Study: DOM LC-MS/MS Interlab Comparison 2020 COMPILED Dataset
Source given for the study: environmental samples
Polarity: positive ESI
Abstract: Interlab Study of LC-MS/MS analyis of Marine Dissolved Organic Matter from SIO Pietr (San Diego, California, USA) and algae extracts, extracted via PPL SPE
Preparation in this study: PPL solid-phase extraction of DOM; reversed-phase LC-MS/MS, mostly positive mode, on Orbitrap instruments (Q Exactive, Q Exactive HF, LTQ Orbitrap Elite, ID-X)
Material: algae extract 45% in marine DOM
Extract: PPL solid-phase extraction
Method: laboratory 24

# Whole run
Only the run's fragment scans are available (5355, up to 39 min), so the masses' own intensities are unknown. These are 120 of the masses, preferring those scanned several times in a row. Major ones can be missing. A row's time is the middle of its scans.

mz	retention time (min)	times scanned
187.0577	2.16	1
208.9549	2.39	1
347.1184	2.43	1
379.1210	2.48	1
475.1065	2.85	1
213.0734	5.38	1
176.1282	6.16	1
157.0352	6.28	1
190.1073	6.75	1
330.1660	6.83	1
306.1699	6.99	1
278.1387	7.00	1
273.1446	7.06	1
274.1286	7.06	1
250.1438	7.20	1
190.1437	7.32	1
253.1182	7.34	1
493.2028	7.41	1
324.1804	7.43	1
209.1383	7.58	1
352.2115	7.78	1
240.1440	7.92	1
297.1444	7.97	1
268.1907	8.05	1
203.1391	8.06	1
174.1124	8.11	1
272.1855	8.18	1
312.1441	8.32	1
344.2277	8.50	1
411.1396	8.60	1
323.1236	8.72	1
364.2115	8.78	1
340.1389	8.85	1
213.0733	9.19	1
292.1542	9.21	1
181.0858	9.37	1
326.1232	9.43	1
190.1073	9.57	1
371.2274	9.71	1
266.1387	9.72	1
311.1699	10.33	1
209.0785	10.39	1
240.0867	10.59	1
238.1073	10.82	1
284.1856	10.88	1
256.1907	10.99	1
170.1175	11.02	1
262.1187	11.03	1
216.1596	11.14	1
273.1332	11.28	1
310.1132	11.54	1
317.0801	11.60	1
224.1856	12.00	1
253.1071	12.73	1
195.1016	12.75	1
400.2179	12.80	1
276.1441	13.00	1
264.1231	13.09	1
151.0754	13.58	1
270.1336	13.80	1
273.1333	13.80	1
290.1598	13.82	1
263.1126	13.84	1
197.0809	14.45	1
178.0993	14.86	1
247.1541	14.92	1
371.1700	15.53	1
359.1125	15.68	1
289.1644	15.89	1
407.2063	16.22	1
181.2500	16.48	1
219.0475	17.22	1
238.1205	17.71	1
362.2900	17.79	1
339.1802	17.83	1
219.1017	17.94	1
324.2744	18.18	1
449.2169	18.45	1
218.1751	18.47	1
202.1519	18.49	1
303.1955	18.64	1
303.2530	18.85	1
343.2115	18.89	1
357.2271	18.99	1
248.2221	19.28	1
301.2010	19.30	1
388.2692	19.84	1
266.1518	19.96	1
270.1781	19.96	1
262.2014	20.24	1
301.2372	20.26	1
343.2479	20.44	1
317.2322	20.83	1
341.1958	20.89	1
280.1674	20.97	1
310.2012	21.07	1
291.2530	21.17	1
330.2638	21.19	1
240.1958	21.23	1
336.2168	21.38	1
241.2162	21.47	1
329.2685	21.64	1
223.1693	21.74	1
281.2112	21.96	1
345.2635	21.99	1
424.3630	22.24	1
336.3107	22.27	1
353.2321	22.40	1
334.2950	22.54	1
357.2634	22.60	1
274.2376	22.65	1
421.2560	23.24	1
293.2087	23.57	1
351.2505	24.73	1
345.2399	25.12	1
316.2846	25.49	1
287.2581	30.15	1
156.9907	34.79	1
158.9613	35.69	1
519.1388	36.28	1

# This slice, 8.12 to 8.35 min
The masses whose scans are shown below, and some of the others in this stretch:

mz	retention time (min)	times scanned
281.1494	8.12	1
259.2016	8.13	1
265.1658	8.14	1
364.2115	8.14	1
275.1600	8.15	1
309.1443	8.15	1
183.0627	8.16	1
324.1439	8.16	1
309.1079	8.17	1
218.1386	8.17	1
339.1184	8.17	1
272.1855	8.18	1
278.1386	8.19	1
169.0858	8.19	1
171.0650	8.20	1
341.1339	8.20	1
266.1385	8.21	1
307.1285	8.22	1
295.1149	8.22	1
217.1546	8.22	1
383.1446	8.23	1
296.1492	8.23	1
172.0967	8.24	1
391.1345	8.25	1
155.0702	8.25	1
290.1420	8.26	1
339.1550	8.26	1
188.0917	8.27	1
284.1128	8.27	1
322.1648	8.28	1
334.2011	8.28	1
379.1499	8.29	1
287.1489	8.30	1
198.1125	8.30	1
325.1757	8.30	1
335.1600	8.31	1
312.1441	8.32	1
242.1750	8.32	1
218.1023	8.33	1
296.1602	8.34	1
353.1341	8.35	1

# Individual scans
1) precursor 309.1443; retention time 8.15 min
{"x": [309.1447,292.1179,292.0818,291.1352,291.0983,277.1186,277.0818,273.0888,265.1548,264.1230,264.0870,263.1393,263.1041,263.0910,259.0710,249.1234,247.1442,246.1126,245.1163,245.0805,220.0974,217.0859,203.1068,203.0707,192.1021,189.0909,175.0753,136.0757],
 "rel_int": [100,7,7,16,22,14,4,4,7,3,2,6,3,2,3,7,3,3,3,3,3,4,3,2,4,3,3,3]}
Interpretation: Assigned ions: 292.1179 C15H18NO5+, 277.1186 C14H17N2O4+, 249.1234 C13H17N2O3+. Best ion formula, uncertain: C15H21N2O5+. Confidence 0.89.

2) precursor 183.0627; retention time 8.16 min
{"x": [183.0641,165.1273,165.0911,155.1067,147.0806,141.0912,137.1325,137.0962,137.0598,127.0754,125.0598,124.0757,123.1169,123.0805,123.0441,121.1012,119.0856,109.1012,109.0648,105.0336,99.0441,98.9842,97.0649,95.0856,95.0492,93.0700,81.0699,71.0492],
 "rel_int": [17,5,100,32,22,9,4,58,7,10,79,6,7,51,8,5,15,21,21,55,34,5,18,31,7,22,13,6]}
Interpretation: Best ion formula, uncertain: C7H12NaO4+. This ion alone may not settle the call.

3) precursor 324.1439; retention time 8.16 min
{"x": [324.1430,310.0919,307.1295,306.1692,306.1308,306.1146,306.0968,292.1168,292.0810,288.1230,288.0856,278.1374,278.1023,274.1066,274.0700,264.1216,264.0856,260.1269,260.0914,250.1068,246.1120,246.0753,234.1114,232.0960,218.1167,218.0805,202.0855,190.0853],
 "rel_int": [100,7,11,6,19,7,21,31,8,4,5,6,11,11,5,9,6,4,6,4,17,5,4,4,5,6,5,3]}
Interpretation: Precursor loses CH4O to 292.1168, 2 H2O to 288.1230, C2H6O to 278.1023, CH2O2 + H2O to 260.1269.

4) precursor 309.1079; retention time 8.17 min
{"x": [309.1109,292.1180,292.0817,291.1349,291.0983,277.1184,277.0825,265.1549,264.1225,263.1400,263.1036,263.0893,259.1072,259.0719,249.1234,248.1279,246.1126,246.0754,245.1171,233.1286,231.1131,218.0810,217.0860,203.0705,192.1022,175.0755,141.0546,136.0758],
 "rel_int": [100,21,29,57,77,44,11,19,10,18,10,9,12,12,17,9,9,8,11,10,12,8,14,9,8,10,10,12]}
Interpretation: Best ion formula, uncertain: C14H17N2O6+. This spectrum alone may not be enough to confirm it. Confidence 0.70.

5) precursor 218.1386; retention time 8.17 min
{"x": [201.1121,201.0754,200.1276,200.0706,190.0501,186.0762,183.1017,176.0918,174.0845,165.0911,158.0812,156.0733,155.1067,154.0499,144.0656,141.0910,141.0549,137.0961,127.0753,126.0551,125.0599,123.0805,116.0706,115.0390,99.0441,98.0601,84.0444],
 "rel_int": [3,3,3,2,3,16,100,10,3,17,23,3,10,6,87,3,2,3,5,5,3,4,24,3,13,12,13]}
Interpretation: Composition C10H20NO4+; not identified further. This scan alone may not settle the call. Confidence 0.98.

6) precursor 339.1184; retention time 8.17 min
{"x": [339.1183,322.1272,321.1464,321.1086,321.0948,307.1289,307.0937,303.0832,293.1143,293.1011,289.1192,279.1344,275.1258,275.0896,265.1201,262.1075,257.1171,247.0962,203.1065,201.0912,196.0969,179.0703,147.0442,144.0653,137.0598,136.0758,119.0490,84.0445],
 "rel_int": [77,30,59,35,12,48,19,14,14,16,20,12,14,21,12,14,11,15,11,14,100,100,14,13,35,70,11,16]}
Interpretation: Tentative formulas, best first: C15H19N2O7+, score 0.85. If right, neutral C15H18N2O7, [M+H]+. Assuming C15H19N2O7+: assigned ions: 196.0969 C10H14NO3+, 179.0703 C10H11O3+, 136.0758 C8H10NO+. Precursor loses H2O to 321.1086, CH2O2 to 293.1143.

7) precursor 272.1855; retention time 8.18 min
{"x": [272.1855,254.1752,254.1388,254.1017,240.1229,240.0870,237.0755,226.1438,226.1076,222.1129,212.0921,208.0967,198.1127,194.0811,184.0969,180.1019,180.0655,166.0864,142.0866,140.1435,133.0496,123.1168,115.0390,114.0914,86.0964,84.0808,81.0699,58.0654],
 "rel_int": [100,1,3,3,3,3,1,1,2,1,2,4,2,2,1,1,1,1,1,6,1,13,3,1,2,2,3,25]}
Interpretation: Assigned product ions: 140.1435 C9H18N+, 123.1168 C9H15+, 81.0699 C6H9+, 58.0654 C3H8N+. C14H26NO4+; most likely C14H25NO4 as [M+H]+. No structure assigned. Confidence 0.96. Class: Fatty Acyls.
Ranked candidates for C14H25NO4 [M+H]+: 18% CC1(C)CC(OC(=O)CCCC(=O)O)CC(C)(C)N1 | 7% COC(=O)CCC(=O)OC1CC(C)(C)NC(C)(C)C1 | 75% something else

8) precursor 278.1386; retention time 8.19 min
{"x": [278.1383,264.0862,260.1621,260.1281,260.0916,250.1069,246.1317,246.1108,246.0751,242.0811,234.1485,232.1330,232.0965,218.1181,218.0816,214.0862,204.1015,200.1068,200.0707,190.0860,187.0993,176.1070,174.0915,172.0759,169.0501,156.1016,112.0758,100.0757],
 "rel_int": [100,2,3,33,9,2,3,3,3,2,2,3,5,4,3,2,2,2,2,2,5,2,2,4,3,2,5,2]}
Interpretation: Fragments: 260.1281 C15H18NO3+, 112.0758 C6H10NO+. Composition C15H20NO4+; not identified further. Confidence 0.99.

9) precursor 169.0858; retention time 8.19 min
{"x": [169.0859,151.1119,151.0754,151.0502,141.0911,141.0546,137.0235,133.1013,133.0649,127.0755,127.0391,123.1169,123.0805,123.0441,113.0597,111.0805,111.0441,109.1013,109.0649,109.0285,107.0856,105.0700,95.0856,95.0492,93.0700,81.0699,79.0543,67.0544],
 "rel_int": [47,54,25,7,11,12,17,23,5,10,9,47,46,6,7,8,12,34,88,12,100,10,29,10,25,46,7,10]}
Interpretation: Peaks explained: 109.0649 C7H9O+, 107.0856 C8H11+, 81.0699 C6H9+. C9H13O3+; most likely C9H12O3 as [M+H]+. No structure assigned. Confidence 0.77.

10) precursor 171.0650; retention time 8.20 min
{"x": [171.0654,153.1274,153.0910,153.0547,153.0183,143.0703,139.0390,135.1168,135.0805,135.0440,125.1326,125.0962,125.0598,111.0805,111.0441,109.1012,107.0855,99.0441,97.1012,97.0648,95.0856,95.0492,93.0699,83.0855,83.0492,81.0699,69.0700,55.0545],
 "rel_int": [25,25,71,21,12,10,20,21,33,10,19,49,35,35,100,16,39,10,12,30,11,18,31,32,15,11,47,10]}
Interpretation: Peaks explained: 125.0598 C7H9O2+, 111.0441 C6H7O2+, 83.0855 C6H11+, 69.0700 C5H9+. C8H11O4+; most likely C8H10O4 as [M+H]+. No structure assigned. Confidence 0.90.

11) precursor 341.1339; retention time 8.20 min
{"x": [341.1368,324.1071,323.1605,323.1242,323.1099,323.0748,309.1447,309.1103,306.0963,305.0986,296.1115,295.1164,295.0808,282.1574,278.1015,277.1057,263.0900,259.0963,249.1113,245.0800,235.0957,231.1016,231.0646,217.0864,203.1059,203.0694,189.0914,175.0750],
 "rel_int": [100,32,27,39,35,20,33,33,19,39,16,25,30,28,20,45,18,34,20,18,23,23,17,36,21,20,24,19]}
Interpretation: Best ion formula, uncertain: C15H21N2O7+. This ion alone may not settle the call.

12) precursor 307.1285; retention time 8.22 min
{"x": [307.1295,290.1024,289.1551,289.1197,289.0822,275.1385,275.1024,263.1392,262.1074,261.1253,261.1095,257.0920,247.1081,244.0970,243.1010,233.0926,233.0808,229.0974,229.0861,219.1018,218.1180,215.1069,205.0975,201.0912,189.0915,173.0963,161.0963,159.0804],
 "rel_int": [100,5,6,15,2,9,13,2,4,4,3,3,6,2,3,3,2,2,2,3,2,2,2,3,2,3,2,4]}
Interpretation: Peaks explained: 290.1024 C15H16NO5+, 275.1024 C14H15N2O4+, 262.1074 C14H16NO4+, 247.1081 C13H15N2O3+, 233.0926 C12H13N2O3+, 159.0804 C11H11O+. Composition C15H19N2O5+; not identified further. May be an in-source fragment. Confidence 1.00.

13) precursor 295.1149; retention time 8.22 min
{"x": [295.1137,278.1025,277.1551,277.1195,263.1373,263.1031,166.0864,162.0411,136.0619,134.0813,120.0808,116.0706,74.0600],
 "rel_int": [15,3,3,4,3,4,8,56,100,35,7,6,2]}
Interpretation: Assigned product ions: 162.0411 C6H4N5O+, 136.0619 C5H6N5+. Composition C11H15N6O4+; not identified further. Confidence 0.99.

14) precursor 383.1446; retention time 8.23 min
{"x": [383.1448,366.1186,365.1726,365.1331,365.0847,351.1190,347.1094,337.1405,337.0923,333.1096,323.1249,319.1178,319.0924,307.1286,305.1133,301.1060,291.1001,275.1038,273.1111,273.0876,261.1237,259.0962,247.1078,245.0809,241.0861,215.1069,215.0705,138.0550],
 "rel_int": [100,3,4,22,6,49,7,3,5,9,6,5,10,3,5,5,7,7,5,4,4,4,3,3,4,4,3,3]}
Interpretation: Assigned ions: 351.1190 C16H19N2O7+, 319.0924 C15H15N2O6+, 275.1038 C14H15N2O4+. C17H23N2O8+; most likely C17H22N2O8 as [M+H]+. No structure assigned. Confidence 0.85.

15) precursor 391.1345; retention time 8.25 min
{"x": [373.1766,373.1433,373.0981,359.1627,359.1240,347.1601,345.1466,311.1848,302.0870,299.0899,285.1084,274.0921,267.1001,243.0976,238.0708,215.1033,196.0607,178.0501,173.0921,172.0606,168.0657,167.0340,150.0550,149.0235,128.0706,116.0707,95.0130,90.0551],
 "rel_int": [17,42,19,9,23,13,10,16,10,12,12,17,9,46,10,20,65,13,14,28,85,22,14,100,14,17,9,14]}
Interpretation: Tentative formulas, best first: C15H23N2O10+, score 0.42. Precursor loses C6H8O6 to 215.1033. Low-mass fragments fit 173.0921 C7H13N2O3+, 172.0606 C7H10NO4+, 168.0657 C8H10NO3+, 128.0706 C6H10NO2+, 116.0707 C5H10NO2+.

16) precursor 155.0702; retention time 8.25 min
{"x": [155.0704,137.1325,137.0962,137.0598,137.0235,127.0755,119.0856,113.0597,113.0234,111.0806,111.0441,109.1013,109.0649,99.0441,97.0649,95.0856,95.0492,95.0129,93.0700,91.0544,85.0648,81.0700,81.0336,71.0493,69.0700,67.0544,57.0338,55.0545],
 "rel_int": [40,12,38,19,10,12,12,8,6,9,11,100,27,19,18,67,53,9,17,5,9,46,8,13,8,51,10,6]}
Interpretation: Fragments: 95.0492 C6H7O+, 81.0700 C6H9+, 67.0544 C5H7+. C8H11O3+; most likely C8H10O3 as [M+H]+. No structure assigned. Confidence 0.74.

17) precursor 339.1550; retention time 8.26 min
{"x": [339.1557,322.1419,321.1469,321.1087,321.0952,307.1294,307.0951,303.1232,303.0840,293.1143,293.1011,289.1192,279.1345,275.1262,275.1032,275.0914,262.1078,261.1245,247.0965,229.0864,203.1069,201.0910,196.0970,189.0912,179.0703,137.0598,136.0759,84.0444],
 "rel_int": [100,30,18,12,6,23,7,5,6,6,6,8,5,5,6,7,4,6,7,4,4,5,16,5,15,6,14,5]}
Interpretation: Assigned ions: 307.1294 C15H19N2O5+, 196.0970 C10H14NO3+, 179.0703 C10H11O3+. C16H23N2O6+; most likely C16H22N2O6 as [M+H]+. No structure assigned. Confidence 0.91.

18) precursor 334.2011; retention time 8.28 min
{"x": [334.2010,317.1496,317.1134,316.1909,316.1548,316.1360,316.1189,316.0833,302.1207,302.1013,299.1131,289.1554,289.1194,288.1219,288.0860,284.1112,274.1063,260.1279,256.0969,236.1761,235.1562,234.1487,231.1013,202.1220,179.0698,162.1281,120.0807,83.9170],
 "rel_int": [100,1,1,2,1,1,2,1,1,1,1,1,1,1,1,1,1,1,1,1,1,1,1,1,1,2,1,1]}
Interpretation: Assigned product ions: 316.1909 C19H26NO3+, 162.1281 C11H16N+. Best ion formula, uncertain: C19H28NO4+.

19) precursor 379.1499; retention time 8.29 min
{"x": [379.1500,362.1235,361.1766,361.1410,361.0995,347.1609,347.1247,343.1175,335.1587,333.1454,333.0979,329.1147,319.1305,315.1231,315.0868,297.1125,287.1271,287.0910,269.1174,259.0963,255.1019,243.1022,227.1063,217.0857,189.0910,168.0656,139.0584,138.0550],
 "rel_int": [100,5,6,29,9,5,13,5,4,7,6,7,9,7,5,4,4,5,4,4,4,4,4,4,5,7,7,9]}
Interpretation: Best ion formula, uncertain: C18H23N2O7+. This scan alone may not settle the call. Confidence 0.76.

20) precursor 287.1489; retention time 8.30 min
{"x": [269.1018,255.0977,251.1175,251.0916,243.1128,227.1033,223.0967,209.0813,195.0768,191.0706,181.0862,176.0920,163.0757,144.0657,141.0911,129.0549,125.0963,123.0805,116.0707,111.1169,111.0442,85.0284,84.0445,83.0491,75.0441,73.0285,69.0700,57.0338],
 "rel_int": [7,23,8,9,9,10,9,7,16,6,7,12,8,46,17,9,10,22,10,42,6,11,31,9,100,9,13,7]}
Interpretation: Precursor loses C6H10O4 to 141.0911, C6H10O5 to 125.0963, C6H8O6 to 111.1169. Low-mass fragments fit 141.0911 C8H13O2+, 123.0805 C8H11O+, 111.1169 C8H15+, 84.0445 C4H6NO+, 75.0441 C3H7O2+.

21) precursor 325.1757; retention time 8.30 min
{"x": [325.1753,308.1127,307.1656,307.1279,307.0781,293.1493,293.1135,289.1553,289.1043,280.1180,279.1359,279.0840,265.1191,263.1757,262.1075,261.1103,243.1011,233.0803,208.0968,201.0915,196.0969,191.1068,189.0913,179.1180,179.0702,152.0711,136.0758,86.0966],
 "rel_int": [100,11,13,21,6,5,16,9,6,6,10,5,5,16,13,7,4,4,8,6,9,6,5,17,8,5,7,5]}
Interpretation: Probably not a sample metabolite as such: calcium adduct ion, CaC10H29N4O5+. Confidence 0.62.

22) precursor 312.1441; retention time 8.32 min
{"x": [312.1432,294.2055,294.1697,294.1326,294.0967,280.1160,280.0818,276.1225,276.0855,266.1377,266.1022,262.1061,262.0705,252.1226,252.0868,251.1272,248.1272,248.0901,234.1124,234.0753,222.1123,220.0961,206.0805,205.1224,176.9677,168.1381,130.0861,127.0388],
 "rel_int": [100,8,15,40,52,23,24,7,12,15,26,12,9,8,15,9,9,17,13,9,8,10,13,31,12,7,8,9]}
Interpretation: Fragment formulas: 266.1022 C13H16NO5+, 205.1224 C13H17O2+. C15H22NO6+; most likely C15H21NO6 as [M+H]+. No structure assigned.

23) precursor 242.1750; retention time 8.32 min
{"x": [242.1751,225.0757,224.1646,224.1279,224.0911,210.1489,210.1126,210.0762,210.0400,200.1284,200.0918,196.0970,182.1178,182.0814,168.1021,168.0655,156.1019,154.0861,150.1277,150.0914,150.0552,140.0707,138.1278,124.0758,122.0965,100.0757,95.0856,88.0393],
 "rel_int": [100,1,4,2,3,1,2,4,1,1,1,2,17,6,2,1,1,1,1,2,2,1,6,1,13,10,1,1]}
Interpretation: Fragments: 182.1178 C10H16NO2+, 138.1278 C9H16N+, 122.0965 C8H12N+, 100.0757 C5H10NO+. C13H24NO3+; most likely C13H23NO3 as [M+H]+. No structure assigned. Confidence 0.82.

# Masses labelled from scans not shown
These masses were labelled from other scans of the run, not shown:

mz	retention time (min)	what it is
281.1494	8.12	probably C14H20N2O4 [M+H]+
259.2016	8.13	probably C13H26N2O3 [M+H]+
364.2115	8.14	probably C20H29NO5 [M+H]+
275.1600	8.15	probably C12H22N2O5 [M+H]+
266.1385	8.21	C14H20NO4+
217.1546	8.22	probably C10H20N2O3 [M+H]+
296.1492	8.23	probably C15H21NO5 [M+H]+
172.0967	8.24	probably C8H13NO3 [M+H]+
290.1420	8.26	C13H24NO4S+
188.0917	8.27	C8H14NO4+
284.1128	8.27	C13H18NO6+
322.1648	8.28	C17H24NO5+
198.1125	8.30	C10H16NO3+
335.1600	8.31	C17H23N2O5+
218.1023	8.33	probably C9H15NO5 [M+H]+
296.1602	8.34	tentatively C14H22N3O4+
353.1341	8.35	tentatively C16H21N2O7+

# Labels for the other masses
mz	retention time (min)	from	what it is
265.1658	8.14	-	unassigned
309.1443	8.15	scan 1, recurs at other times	tentatively C15H21N2O5+ (perhaps background, or a peak's tail)
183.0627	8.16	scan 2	tentatively C7H12NaO4+
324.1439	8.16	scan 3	unassigned
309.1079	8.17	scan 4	tentatively C14H17N2O6+
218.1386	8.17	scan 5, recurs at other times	probably C10H20NO4+ (perhaps background, or a peak's tail)
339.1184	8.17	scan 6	unassigned
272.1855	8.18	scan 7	probably C14H25NO4 [M+H]+
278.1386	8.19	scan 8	C15H20NO4+
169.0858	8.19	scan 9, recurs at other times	probably C9H12O3 [M+H]+ (perhaps background, or a peak's tail)
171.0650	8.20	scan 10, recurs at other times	probably C8H10O4 [M+H]+ (perhaps background, or a peak's tail)
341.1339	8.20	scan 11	tentatively C15H21N2O7+
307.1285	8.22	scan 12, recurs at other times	C15H19N2O5+ (perhaps background, or a peak's tail)
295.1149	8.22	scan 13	C11H15N6O4+
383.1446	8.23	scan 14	probably C17H22N2O8 [M+H]+
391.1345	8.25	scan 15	unassigned
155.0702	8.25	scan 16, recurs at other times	probably C8H10O3 [M+H]+ (perhaps background, or a peak's tail)
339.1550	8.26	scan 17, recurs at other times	probably C16H22N2O6 [M+H]+ (perhaps background, or a peak's tail)
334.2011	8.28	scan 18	tentatively C19H28NO4+
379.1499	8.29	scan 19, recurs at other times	tentatively C18H23N2O7+ (perhaps background, or a peak's tail)
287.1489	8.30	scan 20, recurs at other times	unassigned (perhaps background, or a peak's tail)
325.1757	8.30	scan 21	probably a calcium adduct ion
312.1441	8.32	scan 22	probably C15H21NO6 [M+H]+
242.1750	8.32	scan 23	probably C13H23NO3 [M+H]+